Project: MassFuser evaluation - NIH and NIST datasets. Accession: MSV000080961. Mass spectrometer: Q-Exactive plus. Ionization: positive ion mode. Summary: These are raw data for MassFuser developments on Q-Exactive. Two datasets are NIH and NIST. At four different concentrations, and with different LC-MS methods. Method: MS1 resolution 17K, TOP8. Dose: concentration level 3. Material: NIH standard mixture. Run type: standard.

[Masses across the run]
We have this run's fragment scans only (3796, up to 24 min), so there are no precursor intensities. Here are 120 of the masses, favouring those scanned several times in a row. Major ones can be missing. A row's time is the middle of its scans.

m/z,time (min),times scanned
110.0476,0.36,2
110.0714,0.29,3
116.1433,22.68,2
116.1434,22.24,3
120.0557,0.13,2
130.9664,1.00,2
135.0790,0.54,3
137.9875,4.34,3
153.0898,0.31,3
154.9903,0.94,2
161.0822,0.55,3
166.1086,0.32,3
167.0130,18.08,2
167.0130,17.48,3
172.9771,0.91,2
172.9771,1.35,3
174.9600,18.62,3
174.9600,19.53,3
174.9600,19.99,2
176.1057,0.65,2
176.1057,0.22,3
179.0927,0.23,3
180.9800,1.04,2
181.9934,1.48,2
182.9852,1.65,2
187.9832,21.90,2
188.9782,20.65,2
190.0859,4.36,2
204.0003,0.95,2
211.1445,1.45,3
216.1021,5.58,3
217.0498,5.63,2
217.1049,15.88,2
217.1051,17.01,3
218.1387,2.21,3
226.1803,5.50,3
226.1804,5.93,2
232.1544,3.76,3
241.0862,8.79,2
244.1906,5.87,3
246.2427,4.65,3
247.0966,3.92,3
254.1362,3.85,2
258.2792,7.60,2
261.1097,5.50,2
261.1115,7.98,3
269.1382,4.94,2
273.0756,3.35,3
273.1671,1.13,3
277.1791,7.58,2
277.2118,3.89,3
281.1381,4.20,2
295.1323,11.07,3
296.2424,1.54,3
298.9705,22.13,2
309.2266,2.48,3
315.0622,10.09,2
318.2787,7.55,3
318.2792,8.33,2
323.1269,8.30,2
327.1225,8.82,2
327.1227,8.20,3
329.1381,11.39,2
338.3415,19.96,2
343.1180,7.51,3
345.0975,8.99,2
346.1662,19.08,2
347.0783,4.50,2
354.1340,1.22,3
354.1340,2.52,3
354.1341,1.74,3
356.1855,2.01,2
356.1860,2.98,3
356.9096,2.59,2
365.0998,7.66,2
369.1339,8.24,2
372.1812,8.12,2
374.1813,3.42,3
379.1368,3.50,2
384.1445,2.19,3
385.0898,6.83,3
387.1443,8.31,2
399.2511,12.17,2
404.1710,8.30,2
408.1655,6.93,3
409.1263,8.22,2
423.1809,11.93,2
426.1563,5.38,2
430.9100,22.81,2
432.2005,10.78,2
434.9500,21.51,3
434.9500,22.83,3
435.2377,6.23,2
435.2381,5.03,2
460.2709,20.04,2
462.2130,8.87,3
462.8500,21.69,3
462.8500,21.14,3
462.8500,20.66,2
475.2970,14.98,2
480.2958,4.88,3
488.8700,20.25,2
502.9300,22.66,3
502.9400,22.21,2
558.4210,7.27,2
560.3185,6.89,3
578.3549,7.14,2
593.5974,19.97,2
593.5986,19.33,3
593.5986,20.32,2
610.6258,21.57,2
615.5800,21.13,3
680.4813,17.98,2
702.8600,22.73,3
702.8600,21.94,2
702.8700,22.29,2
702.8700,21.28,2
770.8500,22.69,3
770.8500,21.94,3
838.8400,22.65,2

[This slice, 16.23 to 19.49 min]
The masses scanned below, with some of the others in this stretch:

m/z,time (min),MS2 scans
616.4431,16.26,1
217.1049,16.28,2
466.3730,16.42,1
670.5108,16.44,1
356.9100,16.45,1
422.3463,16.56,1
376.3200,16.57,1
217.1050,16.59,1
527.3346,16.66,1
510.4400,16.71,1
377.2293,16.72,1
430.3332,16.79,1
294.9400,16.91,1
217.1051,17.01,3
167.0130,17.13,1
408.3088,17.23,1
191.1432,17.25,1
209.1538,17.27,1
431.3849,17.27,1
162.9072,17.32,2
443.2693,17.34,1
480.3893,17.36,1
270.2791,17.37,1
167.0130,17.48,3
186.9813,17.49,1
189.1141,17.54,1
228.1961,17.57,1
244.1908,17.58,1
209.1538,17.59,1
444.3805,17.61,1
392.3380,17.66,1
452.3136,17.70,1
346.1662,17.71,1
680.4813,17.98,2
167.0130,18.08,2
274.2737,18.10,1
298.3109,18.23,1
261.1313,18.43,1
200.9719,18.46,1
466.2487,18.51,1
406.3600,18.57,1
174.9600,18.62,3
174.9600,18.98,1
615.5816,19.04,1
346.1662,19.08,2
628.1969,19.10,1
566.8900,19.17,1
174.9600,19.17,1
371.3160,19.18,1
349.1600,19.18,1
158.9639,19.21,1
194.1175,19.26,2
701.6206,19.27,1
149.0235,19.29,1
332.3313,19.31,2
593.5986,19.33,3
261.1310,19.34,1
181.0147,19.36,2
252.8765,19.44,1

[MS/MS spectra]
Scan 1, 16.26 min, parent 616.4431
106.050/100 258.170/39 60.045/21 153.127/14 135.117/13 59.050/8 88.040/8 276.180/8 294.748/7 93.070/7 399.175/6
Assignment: Ion C33H62NO9+, likely [M+H]+ of C33H61NO9; structure open. Confidence 0.96. Likely class: Carboxylic acids and derivatives.
Peak formulas, by exact mass: m/z 59.050 C3H7O+; m/z 60.045 C2H6NO+; m/z 88.040 C3H6NO2+; m/z 93.070 C7H9+; m/z 106.050 C3H8NO3+; m/z 135.117 C10H15+; m/z 153.127 C10H17O+; m/z 258.170 C13H24NO4+; m/z 276.180 C13H26NO5+
Ranked candidates for C33H61NO9 [M+H]+: 0.18 CC(C)CCCCC(O)CC(=O)OC(CCCCC(C)C)CC(=O)OC(CCCCC(C)C)CC(=O)NC(CO)C(=O)O (in silico); 0.06 CCCCCCCC(O)CC(=O)OC(CCCCCCC)CC(=O)OC(CCCCCCC)CC(=O)NC(CO)C(=O)O (in silico); 0.76 not listed

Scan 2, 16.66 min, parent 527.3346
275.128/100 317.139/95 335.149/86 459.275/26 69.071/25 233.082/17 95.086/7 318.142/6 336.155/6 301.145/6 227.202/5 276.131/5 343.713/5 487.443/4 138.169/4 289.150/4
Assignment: Ion C32H47O6+, likely [M+H]+ of C32H46O6; structure open. Confidence 0.93.
Peak formulas, by exact mass: m/z 69.071 C5H9+; m/z 95.086 C7H11+; m/z 227.202 C14H27O2+; m/z 233.082 C13H13O4+; m/z 275.128 C16H19O4+; m/z 317.139 C18H21O5+; m/z 335.149 C18H23O6+ (C14H24 lost); m/z 459.275 C27H39O6+ (C5H8 lost)
Ranked candidates for C32H46O6 [M+H]+: 0.48 C=C(C)C(CC=C(C)C)CC1(CC=C(C)C)C(=O)C2=C(OC(C)C(C)C2=O)C(C(CCC)CC(=O)O)=C1O; 0.16 C=C(C)C1C(CC2(CC=C(C)C)C(=O)C(C(CCC)CC(=O)O)=C3OC(C)(C)CC(=O)C3=C2O)CC1(C)C; 0.12 C=C(C)CCC(CC1(CC=C(C)C)C(=O)C(C(CCC)CC(=O)O)=C(O)C2=C1OC(C)C(C)C2=O)C(=C)C; 0.05 C=C(C)C1CC(CC2(CC=C(C)C)C(=O)C3=C(OC(C)C(C)C3=O)C(C(CCC)CC(=O)O)=C2O)C1(C)C; 0.19 not listed

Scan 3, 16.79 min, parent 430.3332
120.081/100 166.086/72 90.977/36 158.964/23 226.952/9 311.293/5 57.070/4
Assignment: Tentatively the lipid FA 18:1 amide of phenylalanine (C27H43NO3, [M+H]+). Confidence 0.51.
Peak formulas, by exact mass: m/z 57.070 C4H9+; m/z 120.081 C8H10N+; m/z 166.086 C9H12NO2+

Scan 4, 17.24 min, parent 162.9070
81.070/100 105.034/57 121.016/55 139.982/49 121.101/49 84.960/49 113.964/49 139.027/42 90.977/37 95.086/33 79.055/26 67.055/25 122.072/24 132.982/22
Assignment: Formula: undetermined. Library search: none.

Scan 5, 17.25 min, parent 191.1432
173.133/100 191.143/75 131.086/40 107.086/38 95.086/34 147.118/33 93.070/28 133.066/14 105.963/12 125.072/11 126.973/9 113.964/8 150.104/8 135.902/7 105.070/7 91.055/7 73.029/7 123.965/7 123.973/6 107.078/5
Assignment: Ion formula C13H19O+; adduct and structure open. Confidence 0.99.
Peak formulas, by exact mass: m/z 91.055 C7H7+ (C6H12O lost); m/z 93.070 C7H9+ (C6H10O lost); m/z 95.086 C7H11+ (C6H8O lost); m/z 105.070 C8H9+ (C5H10O lost); m/z 107.086 C8H11+ (C5H8O lost); m/z 131.086 C10H11+ (C3H8O lost); m/z 133.066 C9H9O+ (C4H10 lost); m/z 147.118 C11H15+ (C2H4O lost); m/z 173.133 C13H17+ (H2O lost); m/z 191.143 C13H19O+ precursor

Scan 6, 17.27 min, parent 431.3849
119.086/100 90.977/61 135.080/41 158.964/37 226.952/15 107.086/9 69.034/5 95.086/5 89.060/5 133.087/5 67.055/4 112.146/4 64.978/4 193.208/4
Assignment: Formula: undetermined. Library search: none.

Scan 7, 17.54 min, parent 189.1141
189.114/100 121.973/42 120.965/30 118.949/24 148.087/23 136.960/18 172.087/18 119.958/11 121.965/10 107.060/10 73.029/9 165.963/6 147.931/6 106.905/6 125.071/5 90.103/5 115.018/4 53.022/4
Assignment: Ion formula probably C10H13N4+. May be an in-source fragment.

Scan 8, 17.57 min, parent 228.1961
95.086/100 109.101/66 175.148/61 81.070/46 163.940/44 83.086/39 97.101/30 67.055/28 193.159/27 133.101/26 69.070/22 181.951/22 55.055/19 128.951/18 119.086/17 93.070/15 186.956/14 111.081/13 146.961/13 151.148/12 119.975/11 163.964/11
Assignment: Ion formula C13H26NO2+; adduct and structure open. Confidence 1.00.
Peak formulas, by exact mass: m/z 55.055 C4H7+ (C9H19NO2 lost); m/z 67.055 C5H7+ (C8H19NO2 lost); m/z 69.070 C5H9+ (C8H17NO2 lost); m/z 81.070 C6H9+ (C7H17NO2 lost); m/z 83.086 C6H11+ (C7H15NO2 lost); m/z 93.070 C7H9+; m/z 95.086 C7H11+ (C6H15NO2 lost); m/z 97.101 C7H13+ (C6H13NO2 lost); m/z 109.101 C8H13+ (C5H13NO2 lost); m/z 111.081 C7H11O+ (C6H15NO lost); m/z 119.086 C9H11+; m/z 133.101 C10H13+; m/z 151.148 C11H19+ (C2H7NO2 lost); m/z 175.148 C13H19+ (2 H2O + NH3 lost); m/z 193.159 C13H21O+ (H2O + NH3 lost)

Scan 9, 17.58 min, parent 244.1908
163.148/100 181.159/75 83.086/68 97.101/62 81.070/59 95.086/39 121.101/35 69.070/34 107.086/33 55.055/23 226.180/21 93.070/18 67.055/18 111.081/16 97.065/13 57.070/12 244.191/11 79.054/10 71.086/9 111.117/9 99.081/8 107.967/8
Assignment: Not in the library, but it fragments like Brassylic acid (O=C(O)CCCCCCCCCCCC(=O)O) offset by -0.9840 = +HN -O. Likely C13H25NO3, observed as [M+H]+. Reads as O replaced by NH (such as acid to amide). Treat the relationship as a lead only.
Peak formulas, by exact mass: m/z 55.055 C4H7+ (C9H19NO3 lost); m/z 57.070 C4H9+ (C9H17NO3 lost); m/z 67.055 C5H7+ (C8H19NO3 lost); m/z 69.070 C5H9+ (C8H17NO3 lost); m/z 71.086 C5H11+ (C8H15NO3 lost); m/z 79.054 C6H7+; m/z 81.070 C6H9+ (C7H17NO3 lost); m/z 83.086 C6H11+ (C7H15NO3 lost); m/z 93.070 C7H9+; m/z 95.086 C7H11+ (C6H15NO3 lost); m/z 97.065 C6H9O+ (C7H17NO2 lost); m/z 97.101 C7H13+ (C6H13NO3 lost); m/z 107.086 C8H11+; m/z 111.081 C7H11O+ (C6H15NO2 lost); m/z 121.101 C9H13+; m/z 163.148 C12H19+; m/z 181.159 C12H21O+ (CH5NO2 lost); m/z 226.180 C13H24NO2+ (H2O lost); m/z 244.191 C13H26NO3+ precursor

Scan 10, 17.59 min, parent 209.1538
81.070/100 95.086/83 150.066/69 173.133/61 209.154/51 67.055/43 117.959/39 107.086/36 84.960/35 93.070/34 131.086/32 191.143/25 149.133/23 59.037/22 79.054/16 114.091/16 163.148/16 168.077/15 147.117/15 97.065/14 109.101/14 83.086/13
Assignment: Ion formula C13H21O2+; adduct and structure open. Confidence 1.00.
Peak formulas, by exact mass: m/z 67.055 C5H7+ (C8H14O2 lost); m/z 79.054 C6H7+ (C7H14O2 lost); m/z 81.070 C6H9+ (C7H12O2 lost); m/z 83.086 C6H11+ (C7H10O2 lost); m/z 93.070 C7H9+ (C6H12O2 lost); m/z 95.086 C7H11+ (C6H10O2 lost); m/z 97.065 C6H9O+ (C7H12O lost); m/z 107.086 C8H11+ (C5H10O2 lost); m/z 109.101 C8H13+ (C5H8O2 lost); m/z 131.086 C10H11+; m/z 147.117 C11H15+ (C2H6O2 lost); m/z 149.133 C11H17+ (C2H4O2 lost); m/z 163.148 C12H19+ (CH2O2 lost); m/z 173.133 C13H17+ (2 H2O lost); m/z 191.143 C13H19O+ (H2O lost); m/z 209.154 C13H21O2+ precursor

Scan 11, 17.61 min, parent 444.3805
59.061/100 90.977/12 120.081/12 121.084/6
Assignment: Formula candidates: C24H50N3O4+, score 0.47. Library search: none.

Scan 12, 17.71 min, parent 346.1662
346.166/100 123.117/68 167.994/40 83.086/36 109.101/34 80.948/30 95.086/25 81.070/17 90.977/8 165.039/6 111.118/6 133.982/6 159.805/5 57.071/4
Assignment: Ion formula probably C19H24NO5+. The call may need more than this one scan. Confidence 0.59.
Peak formulas, by exact mass: m/z 57.071 C4H9+; m/z 81.070 C6H9+; m/z 83.086 C6H11+; m/z 95.086 C7H11+; m/z 109.101 C8H13+; m/z 123.117 C9H15+; m/z 346.166 C19H24NO5+ precursor

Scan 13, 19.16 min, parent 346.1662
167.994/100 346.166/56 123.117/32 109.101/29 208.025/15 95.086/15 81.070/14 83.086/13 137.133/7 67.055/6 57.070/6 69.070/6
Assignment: Formula: undetermined. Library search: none.

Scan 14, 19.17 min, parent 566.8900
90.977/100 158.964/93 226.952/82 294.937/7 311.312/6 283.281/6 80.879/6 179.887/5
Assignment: Reads as salt cluster ion. Confidence 0.80.

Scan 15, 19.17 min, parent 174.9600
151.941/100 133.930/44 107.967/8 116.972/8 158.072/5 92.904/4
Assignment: Reads as inorganic or metal-containing ion. Confidence 0.80.

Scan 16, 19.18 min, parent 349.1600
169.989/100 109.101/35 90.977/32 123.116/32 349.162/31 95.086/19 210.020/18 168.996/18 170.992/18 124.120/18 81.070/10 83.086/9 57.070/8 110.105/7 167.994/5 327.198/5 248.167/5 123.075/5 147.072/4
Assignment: Formula: undetermined. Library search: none.

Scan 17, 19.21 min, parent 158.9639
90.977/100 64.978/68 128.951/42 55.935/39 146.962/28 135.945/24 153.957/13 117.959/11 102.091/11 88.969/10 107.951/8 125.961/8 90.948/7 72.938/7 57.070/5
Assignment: Reads as salt cluster ion. Confidence 0.80.

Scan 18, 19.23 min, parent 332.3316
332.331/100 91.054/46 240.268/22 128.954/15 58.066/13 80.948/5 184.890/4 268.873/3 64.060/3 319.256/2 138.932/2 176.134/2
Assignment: [M]+ of C23H42N; probably Benzyl-dimethyl-tetradecylammonium, CCCCCCCCCCCCCC[N+](C)(C)Cc1ccccc1 or a near isomer. Confidence 0.90. Likely class: Benzene and substituted derivatives. A better scan would help confirm this.
Peak formulas, by exact mass: m/z 58.066 C3H8N+; m/z 91.054 C7H7+; m/z 240.268 C16H34N+ (C7H8 lost); m/z 332.331 C23H42N+ precursor

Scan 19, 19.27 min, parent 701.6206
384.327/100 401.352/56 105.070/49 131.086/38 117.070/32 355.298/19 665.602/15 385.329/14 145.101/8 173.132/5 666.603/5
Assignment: [M+H]+ of C44H80N2O4; a weak lead is CCCCCCC(O)CCCCCCCCCCC(=O)NCc1cccc(CNC(=O)CCCCCCCCCCC(O)CCCCCC)c1 or something close to it. Confidence 0.52. Likely class: Fatty Acyls.
Peak formulas, by exact mass: m/z 105.070 C8H9+; m/z 117.070 C9H9+; m/z 131.086 C10H11+; m/z 145.101 C11H13+; m/z 173.132 C13H17+; m/z 355.298 C25H39O+; m/z 384.327 C26H42NO+; m/z 401.352 C26H45N2O+

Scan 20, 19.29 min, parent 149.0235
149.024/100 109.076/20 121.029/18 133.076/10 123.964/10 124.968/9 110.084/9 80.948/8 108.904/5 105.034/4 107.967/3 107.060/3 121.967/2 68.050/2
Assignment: Ion formula C8H5O3+; adduct and structure open. A better scan would help confirm this.

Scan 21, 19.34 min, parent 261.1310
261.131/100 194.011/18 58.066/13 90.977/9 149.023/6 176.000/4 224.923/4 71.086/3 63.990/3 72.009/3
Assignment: Formula: undetermined. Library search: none.

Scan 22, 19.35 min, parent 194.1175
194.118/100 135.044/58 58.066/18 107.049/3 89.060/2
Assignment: Tentatively (4-carboxyphenyl)methyl-trimethylazanium, C[N+](C)(C)Cc1ccc(C(=O)O)cc1 (C11H16NO2, [M]+). Confidence 0.58.
Peak formulas, by exact mass: m/z 58.066 C3H8N+ (C8H8O2 lost); m/z 107.049 C7H7O+ (C4H9NO lost); m/z 135.044 C8H7O2+ (C3H9N lost); m/z 194.118 C11H16NO2+ precursor
Ranked candidates for C11H16NO2 [M]+: 0.58 (4-carboxyphenyl)methyl-trimethylazanium, C[N+](C)(C)Cc1ccc(C(=O)O)cc1; 0.06 (3-carboxyphenyl)methyl-trimethylazanium, C[N+](C)(C)Cc1cccc(C(=O)O)c1; 0.36 not listed

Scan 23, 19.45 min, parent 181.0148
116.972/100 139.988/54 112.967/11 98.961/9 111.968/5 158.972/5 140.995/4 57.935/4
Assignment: Reads as inorganic or metal-containing ion. Confidence 0.80.

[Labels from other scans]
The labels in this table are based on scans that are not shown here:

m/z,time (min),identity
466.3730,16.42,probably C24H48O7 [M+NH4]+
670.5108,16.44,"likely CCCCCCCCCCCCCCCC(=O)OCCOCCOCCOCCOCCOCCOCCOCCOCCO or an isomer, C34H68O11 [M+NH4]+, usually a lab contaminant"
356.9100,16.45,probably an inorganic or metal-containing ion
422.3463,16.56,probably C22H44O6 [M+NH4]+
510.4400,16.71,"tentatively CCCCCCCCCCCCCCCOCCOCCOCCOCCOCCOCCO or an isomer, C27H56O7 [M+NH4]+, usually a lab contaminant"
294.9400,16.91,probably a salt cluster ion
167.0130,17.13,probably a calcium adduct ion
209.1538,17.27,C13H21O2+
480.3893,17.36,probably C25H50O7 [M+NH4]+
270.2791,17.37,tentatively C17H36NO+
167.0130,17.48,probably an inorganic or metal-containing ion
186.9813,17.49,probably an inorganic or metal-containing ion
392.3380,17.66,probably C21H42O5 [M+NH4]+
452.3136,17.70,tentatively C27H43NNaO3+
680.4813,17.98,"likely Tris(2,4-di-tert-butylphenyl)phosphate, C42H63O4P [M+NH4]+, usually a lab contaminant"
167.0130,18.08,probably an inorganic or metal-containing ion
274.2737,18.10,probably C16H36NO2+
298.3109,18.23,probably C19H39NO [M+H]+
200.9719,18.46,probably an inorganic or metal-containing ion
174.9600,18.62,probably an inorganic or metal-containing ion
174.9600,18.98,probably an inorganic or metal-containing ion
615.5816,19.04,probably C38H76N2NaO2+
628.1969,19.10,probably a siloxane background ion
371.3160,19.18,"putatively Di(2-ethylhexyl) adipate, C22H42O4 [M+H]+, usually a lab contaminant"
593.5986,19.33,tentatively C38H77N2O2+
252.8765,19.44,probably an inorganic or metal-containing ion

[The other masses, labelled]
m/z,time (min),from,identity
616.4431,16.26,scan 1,probably C33H61NO9 [M+H]+
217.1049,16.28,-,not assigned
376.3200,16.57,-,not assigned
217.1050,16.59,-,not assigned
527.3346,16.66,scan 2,probably C32H46O6 [M+H]+
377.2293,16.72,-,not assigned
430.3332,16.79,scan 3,"tentatively FA 18:1 amide of phenylalanine, C27H43NO3 [M+H]+"
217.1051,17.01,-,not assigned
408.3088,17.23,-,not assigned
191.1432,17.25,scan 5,C13H19O+
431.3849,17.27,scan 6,not assigned
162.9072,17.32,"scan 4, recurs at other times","not assigned (perhaps background, or a peak's tail)"
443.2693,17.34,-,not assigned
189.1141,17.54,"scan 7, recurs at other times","tentatively C10H13N4+ (perhaps background, or a peak's tail)"
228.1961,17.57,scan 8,C13H26NO2+
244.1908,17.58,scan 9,probably C13H25NO3 [M+H]+
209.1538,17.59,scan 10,C13H21O2+
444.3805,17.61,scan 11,not assigned
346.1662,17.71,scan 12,tentatively C19H24NO5+
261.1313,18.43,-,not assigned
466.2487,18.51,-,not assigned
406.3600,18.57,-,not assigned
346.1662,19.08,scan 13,not assigned
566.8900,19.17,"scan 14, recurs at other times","probably a salt cluster ion (perhaps background, or a peak's tail)"
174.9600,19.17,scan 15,probably an inorganic or metal-containing ion
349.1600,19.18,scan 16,not assigned
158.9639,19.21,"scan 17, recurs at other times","probably a salt cluster ion (perhaps background, or a peak's tail)"
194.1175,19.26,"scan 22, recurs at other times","tentatively (4-carboxyphenyl)methyl-trimethylazanium, C11H16NO2 [M]+, usually a lab contaminant (perhaps background, or a peak's tail)"
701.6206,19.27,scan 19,"tentatively CCCCCCC(O)CCCCCCCCCCC(=O)NCc1cccc(CNC(=O)CCCCCCCCCCC(O)CCCCCC)c1 or an isomer, C44H80N2O4 [M+H]+, usually a lab contaminant"
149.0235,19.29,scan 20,probably C8H5O3+
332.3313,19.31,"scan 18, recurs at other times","likely Benzyl-dimethyl-tetradecylammonium or an isomer, C23H42N [M]+, usually a lab contaminant (perhaps background, or a peak's tail)"
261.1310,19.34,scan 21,not assigned
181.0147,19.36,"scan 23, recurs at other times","probably an inorganic or metal-containing ion (perhaps background, or a peak's tail)"